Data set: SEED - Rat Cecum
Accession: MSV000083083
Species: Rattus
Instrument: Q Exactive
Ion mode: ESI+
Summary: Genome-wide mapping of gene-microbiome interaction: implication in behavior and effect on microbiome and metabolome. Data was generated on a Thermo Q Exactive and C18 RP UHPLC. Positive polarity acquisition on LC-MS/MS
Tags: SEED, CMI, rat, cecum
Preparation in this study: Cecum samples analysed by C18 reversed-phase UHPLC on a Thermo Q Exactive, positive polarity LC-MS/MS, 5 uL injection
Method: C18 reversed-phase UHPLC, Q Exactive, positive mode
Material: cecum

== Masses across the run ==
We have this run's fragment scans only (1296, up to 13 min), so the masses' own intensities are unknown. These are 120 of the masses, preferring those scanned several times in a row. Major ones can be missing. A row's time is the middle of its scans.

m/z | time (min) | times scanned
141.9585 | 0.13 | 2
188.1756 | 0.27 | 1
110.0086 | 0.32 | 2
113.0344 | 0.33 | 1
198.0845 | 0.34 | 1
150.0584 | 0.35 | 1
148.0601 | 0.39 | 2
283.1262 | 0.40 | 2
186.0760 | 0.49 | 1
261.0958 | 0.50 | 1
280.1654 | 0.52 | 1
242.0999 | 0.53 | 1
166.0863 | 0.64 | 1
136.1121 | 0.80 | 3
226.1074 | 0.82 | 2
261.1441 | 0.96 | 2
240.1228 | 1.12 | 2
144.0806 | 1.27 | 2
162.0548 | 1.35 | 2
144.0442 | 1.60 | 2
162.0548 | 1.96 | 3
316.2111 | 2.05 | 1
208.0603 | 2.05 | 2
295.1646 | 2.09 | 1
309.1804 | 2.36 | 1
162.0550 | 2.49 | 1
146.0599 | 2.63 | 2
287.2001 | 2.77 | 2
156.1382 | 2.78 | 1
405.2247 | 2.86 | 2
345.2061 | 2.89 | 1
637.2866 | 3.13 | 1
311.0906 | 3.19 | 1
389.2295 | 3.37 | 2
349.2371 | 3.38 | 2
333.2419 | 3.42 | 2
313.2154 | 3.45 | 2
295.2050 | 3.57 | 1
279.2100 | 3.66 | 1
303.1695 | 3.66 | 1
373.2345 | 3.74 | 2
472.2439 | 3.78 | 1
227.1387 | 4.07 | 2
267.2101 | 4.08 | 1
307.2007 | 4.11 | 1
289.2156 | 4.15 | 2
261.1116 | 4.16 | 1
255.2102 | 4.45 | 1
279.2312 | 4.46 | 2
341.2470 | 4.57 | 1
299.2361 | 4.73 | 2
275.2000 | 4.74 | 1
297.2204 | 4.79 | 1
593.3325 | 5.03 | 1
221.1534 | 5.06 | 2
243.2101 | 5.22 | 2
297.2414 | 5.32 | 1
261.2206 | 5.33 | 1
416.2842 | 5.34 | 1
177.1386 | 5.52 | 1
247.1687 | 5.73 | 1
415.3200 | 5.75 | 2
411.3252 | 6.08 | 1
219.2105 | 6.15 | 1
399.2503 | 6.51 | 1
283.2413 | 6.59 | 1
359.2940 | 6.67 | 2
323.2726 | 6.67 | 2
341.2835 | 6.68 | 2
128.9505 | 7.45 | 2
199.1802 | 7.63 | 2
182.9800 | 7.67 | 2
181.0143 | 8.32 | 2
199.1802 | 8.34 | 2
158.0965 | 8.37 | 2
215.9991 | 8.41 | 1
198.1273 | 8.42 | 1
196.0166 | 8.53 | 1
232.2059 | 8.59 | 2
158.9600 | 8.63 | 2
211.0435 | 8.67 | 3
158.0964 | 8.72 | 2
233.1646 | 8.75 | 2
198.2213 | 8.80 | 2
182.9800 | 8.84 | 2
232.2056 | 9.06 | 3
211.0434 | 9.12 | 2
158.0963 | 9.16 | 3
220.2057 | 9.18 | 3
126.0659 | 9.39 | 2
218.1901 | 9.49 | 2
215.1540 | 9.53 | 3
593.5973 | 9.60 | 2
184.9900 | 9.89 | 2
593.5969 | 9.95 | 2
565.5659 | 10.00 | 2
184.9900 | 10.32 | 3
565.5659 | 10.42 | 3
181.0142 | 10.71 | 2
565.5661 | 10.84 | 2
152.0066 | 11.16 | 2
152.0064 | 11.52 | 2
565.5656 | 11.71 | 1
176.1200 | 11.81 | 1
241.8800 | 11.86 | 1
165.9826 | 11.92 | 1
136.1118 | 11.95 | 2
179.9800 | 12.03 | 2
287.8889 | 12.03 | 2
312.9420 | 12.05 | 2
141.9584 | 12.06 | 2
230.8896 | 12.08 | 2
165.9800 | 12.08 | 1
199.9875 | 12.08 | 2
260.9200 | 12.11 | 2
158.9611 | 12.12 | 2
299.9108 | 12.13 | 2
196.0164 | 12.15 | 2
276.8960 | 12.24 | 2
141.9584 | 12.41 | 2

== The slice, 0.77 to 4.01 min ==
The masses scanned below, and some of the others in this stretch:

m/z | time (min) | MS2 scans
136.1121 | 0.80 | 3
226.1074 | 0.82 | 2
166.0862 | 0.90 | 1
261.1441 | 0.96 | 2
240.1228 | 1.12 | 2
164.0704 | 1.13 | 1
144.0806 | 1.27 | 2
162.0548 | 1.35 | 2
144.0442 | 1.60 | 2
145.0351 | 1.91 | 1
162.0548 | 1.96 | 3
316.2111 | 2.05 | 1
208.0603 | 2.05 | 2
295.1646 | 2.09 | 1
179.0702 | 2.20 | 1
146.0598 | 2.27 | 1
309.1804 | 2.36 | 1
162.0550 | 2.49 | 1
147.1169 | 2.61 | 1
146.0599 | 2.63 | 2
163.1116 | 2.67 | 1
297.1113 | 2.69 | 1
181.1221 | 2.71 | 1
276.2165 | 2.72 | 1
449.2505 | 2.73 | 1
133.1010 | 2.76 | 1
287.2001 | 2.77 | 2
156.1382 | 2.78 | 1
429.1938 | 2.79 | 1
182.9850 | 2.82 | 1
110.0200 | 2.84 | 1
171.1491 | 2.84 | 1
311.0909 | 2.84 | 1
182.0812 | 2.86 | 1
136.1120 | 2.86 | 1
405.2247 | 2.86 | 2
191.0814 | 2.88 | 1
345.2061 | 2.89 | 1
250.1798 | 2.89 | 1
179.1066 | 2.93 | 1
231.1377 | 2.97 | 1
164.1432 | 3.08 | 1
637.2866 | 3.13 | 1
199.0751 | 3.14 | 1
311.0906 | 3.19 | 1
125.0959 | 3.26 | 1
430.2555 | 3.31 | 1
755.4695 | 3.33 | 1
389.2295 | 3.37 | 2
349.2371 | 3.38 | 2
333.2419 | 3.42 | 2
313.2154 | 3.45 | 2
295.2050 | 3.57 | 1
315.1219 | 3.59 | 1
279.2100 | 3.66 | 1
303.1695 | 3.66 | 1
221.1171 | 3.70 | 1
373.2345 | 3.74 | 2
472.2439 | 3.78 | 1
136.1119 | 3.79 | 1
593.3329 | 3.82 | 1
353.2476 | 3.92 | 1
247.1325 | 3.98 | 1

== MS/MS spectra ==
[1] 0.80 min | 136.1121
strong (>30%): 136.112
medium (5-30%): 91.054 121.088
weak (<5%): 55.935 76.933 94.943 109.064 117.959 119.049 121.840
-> Ion formula C9H14N+; adduct and structure open. Estimated probability 0.99. Likely class: Benzene and substituted derivatives.

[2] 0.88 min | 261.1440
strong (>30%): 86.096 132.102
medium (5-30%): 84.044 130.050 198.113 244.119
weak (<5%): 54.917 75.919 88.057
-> [M+H]+, C11H20N2O5, CC(C)CC(NC(=O)CCC(N)C(=O)O)C(=O)O, gamma-Glutamylleucine [level 2] No standard was run, so an isomer is possible.

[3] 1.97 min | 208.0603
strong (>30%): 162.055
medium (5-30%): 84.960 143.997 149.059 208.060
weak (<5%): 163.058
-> Fragments: 162.055 C9H8NO2+, 149.059 C9H9O2+. Ion C10H10NO4+, likely [M+H]+ of C10H9NO4; structure open. Estimated probability 0.91.

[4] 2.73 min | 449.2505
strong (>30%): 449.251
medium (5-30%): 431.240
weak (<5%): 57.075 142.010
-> Tentative composition C23H38NaO7+. Estimated probability 0.87.

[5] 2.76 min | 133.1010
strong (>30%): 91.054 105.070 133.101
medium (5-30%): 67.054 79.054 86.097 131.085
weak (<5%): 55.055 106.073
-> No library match. Formula: undetermined. Precursor loses C2H4 to 105.070, C3H6 to 91.054. By mass alone: 131.085 C10H11+, 105.070 C8H9+, 91.054 C7H7+, 79.054 C6H7+, 67.054 C5H7+.

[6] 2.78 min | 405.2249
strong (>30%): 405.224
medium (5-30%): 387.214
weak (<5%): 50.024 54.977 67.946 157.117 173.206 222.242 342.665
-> Tentative composition C21H34NaO6+. A better scan would help confirm this.

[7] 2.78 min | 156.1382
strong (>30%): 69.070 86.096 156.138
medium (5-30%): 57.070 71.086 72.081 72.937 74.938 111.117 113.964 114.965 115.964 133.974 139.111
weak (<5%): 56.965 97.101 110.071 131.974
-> Assigned ions: 86.096 C5H12N+, 69.070 C5H9+. A weak lead: FA 9:1 amide, C9H17NO, [M+H]+. Estimated probability 0.56.

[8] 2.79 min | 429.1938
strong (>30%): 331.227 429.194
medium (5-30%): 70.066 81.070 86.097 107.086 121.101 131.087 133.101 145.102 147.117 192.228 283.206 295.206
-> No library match. Formula: undetermined. By mass alone: 147.117 C11H15+, 133.101 C10H13+, 107.086 C8H11+, 86.097 C5H12N+, 70.066 C4H8N+.

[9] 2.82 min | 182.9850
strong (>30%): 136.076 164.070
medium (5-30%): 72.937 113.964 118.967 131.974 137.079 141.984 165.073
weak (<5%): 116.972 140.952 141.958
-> Likely inorganic or metal-containing ion. A better scan would help confirm this. Estimated probability 0.78.

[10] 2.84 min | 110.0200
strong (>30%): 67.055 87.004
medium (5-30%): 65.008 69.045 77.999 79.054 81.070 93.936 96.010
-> Likely inorganic or metal-containing ion. A better scan would help confirm this. Estimated probability 0.90.

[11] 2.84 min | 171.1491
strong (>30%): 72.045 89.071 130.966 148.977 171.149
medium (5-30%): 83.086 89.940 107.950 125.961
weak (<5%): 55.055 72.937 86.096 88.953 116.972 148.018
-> Assigned product ions: 89.071 C3H9N2O+, 86.096 C5H12N+, 83.086 C6H11+, 72.045 C3H6NO+. Tentative composition C9H19N2O+. Some main peaks are unassigned, so the spectrum may be mixed.

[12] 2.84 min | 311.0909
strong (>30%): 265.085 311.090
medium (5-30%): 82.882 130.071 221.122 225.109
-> Ion C18H15O5+, likely [M+H]+ of C18H14O5; structure open. Estimated probability 0.70.

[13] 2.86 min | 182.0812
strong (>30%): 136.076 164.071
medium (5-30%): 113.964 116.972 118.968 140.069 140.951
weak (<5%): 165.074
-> Assigned product ions: 164.071 C9H10NO2+, 136.076 C8H10NO+. Ion C9H12NO3+, likely [M+H]+ of C9H11NO3; structure open. Estimated probability 0.88.
Chance of each structure for C9H11NO3 [M+H]+: 0.13 Tyrosine, NC(Cc1ccc(O)cc1)C(=O)O | 0.87 something else

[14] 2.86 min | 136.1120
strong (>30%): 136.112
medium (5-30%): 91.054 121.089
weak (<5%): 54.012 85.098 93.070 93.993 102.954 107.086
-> Peaks explained: 107.086 C8H11+, 93.070 C7H9+, 91.054 C7H7+. Ion formula C9H14N+; adduct and structure open. Estimated probability 1.00.

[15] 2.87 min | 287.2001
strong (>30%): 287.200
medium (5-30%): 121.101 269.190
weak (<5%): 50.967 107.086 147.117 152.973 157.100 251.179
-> Peaks explained: 269.190 C19H25O+, 121.101 C9H13+. Ion formula C19H27O2+; adduct and structure open. Estimated probability 0.99.
Chance of each structure for C19H26O2 [M+H]+: 0.21 6-Dehydrotestosterone, CC12CCC(=O)C=C1C=CC1C2CCC2(C)C(O)CCC12 | 0.10 C=C1CCC(O)CC1=CC=C1CCCC2(C)C(=O)CCC12 | 0.08 CC12CCC3C(CCC4=CCCCC43C)C1CC(=O)C2=O | 0.07 CC1=C2CCC3C(CC(=O)C4CC(=O)CCC43C)C2CC1 | 0.54 something else

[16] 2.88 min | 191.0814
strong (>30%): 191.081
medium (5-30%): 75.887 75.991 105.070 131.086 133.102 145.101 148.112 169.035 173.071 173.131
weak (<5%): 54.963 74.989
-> Ion formula C10H11N2O2+; adduct and structure open. A better scan would help confirm this.

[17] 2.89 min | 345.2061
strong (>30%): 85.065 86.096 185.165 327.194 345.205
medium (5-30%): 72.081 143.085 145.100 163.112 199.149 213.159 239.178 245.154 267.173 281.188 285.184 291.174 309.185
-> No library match. Formula: undetermined. Precursor loses 2 H2O to 309.185, 3 H2O to 291.174, C2H4O2 to 285.184, C6H10O4 to 199.149. By mass alone: 163.112 C11H15O+, 145.100 C11H13+, 86.096 C5H12N+, 85.065 C5H9O+, 72.081 C4H10N+.

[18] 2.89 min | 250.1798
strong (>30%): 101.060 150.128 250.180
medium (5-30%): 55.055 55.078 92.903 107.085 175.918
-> Assigned ions: 150.128 C10H16N+, 101.060 C5H9O2+. Ion C15H24NO2+, likely [M+H]+ of C15H23NO2; structure open. Estimated probability 0.80.

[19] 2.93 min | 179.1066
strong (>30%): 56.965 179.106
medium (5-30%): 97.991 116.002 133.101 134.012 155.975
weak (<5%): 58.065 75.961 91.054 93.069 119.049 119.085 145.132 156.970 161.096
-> Ion formula C11H15O2+; adduct and structure open. A better scan would help confirm this.

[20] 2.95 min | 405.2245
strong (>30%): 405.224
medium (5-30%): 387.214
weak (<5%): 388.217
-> Ion C21H34NaO6+, likely [M+Na]+ of C21H34O6; structure open. Estimated probability 0.98.
Chance of each structure for C21H34O6 [M+Na]+: 0.16 Sarcostin, CC(O)C1(O)CCC2(O)C3(O)CC=C4CC(O)CCC4(C)C3CC(O)C12C | 0.03 CC(O)C1(O)CCC2(O)C3CC=C4CC(O)CCC4(C)C3C(O)C2(O)C1C | 0.81 something else

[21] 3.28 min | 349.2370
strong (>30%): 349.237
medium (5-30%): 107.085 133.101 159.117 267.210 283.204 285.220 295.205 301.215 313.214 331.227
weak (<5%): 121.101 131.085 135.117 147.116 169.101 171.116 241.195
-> Fragment formulas: 331.227 C21H31O3+, 301.215 C20H29O2+, 295.205 C21H27O+, 283.204 C20H27O+. [M+H]+ of C21H32O4; best candidate, uncertain: Alfadolone, CC12CC(=O)C3C(CCC4CC(O)CCC43C)C1CCC2C(=O)CO. Estimated probability 0.61. Likely class: Steroids and steroid derivatives.
Chance of each structure for C21H32O4 [M+H]+: 0.61 Alfadolone, CC12CC(=O)C3C(CCC4CC(O)CCC43C)C1CCC2C(=O)CO | 0.07 CC(=O)C1(O)CCC2C3CCC4CC(O)CCC4(C)C3C(=O)CC21C | 0.05 CC12CCCCC1CCC1C2C2CC3(C(O)O2)C(C(=O)CO)CCC13 | 0.04 CC12CCC(O)CC1CCC1C2C(=O)CC2(C)C1CCC(=O)C2(C)O | 0.23 something else

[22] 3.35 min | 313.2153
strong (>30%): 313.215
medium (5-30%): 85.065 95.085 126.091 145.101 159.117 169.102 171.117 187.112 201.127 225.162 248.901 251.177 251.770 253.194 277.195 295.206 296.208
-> Appears at about the same time as scan 21, and together they fit one molecule, C21H32O4, as [M+H]+ there and [M+H-2H2O]+ here. The ion is then C21H29O2+.

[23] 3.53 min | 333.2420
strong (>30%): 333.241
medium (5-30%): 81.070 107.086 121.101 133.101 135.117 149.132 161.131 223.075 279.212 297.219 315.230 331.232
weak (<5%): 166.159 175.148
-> Assigned product ions: 161.131 C12H17+, 121.101 C9H13+, 107.086 C8H11+, 81.070 C6H9+. Ion formula C21H33O3+; adduct and structure open. Estimated probability 1.00.
Chance of each structure for C21H32O3 [M+H]+: 0.33 oxymetholone, CC12CC(=CO)C(=O)CC1CCC1C2CCC2(C)C1CCC2(C)O | 0.13 Alfaxalone, CC(=O)C1CCC2C3CCC4CC(O)CCC4(C)C3C(=O)CC12C | 0.03 CC(=O)C1CCC2C3CC(O)=C4CC(O)CCC4(C)C3CCC12C | 0.51 something else

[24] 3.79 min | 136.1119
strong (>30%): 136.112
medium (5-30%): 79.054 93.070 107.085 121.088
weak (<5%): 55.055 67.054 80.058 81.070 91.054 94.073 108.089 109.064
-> Assigned ions: 107.085 C8H11+, 93.070 C7H9+. Ion formula C9H14N+; adduct and structure open. Estimated probability 1.00.

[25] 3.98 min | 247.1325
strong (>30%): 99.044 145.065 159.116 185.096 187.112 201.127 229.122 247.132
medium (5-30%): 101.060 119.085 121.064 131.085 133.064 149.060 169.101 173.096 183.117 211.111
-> Ion formula C15H19O3+; adduct and structure open. Estimated probability 1.00.

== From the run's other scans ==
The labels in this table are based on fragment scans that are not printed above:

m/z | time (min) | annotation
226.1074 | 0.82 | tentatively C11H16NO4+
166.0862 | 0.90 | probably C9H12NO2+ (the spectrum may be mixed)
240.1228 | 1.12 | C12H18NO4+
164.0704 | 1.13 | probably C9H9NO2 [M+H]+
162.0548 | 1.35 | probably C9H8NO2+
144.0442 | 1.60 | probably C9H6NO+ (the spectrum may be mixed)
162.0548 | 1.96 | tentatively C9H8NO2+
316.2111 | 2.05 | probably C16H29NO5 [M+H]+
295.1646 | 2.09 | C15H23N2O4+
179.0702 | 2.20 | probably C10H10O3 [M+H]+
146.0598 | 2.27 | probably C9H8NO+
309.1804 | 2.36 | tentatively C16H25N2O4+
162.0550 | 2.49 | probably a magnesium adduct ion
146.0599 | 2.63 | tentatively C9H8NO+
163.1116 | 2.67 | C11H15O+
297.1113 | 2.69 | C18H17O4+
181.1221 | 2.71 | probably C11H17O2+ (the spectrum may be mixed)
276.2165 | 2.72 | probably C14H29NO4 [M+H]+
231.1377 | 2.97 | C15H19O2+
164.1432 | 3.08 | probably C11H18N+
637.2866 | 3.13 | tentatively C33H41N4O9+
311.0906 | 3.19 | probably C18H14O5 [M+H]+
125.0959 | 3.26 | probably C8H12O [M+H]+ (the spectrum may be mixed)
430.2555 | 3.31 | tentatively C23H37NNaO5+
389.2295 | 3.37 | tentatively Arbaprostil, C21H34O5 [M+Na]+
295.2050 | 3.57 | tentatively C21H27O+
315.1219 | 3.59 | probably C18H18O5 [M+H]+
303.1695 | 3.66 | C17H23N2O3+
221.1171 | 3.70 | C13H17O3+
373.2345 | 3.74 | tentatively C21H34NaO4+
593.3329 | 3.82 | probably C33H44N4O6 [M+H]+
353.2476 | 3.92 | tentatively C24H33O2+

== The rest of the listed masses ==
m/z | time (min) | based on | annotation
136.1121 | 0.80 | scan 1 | C9H14N+
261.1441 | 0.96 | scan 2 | putatively gamma-Glutamylleucine or an isomer, C11H20N2O5 [M+H]+
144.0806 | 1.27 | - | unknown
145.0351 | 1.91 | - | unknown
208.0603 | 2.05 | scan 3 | probably C10H9NO4 [M+H]+
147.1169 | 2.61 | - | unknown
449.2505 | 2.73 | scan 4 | tentatively C23H38NaO7+
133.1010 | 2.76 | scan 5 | unknown
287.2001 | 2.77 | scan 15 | C19H27O2+
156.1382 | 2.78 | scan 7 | tentatively FA 9:1 amide, C9H17NO [M+H]+
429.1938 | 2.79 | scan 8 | unknown
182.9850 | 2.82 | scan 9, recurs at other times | probably an inorganic or metal-containing ion (perhaps background, or a peak's tail)
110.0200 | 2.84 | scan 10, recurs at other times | probably an inorganic or metal-containing ion (perhaps background, or a peak's tail)
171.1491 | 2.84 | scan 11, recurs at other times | tentatively C9H19N2O+ (the spectrum may be mixed) (perhaps background, or a peak's tail)
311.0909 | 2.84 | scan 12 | probably C18H14O5 [M+H]+
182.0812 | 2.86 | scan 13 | probably C9H11NO3 [M+H]+
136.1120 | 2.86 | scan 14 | C9H14N+
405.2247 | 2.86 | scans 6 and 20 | probably C21H34O6 [M+Na]+
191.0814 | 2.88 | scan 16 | probably C10H11N2O2+
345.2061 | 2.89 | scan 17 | unknown
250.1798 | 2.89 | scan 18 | probably C15H23NO2 [M+H]+
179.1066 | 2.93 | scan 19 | probably C11H15O2+
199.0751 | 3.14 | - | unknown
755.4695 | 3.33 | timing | probably [2M+Na]+ of the molecule that gives 389.2295 (tentatively Arbaprostil)
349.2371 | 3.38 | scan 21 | tentatively Alfadolone, C21H32O4 [M+H]+
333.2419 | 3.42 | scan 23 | C21H33O3+
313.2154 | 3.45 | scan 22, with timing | probably [M+H-2H2O]+ of the molecule that gives 349.2371 (tentatively Alfadolone)
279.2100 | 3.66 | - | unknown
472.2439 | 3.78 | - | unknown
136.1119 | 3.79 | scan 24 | C9H14N+
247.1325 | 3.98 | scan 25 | C15H19O3+

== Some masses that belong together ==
- At 3.37 min, 2 masses probably come from one molecule, tentatively Arbaprostil (C21H34O5): 389.2295 [M+Na]+ and 755.4695 [2M+Na]+.
- At 3.38 min, 2 masses probably come from one molecule, tentatively Alfadolone (C21H32O4): 349.2371 [M+H]+ and 313.2154 [M+H-2H2O]+.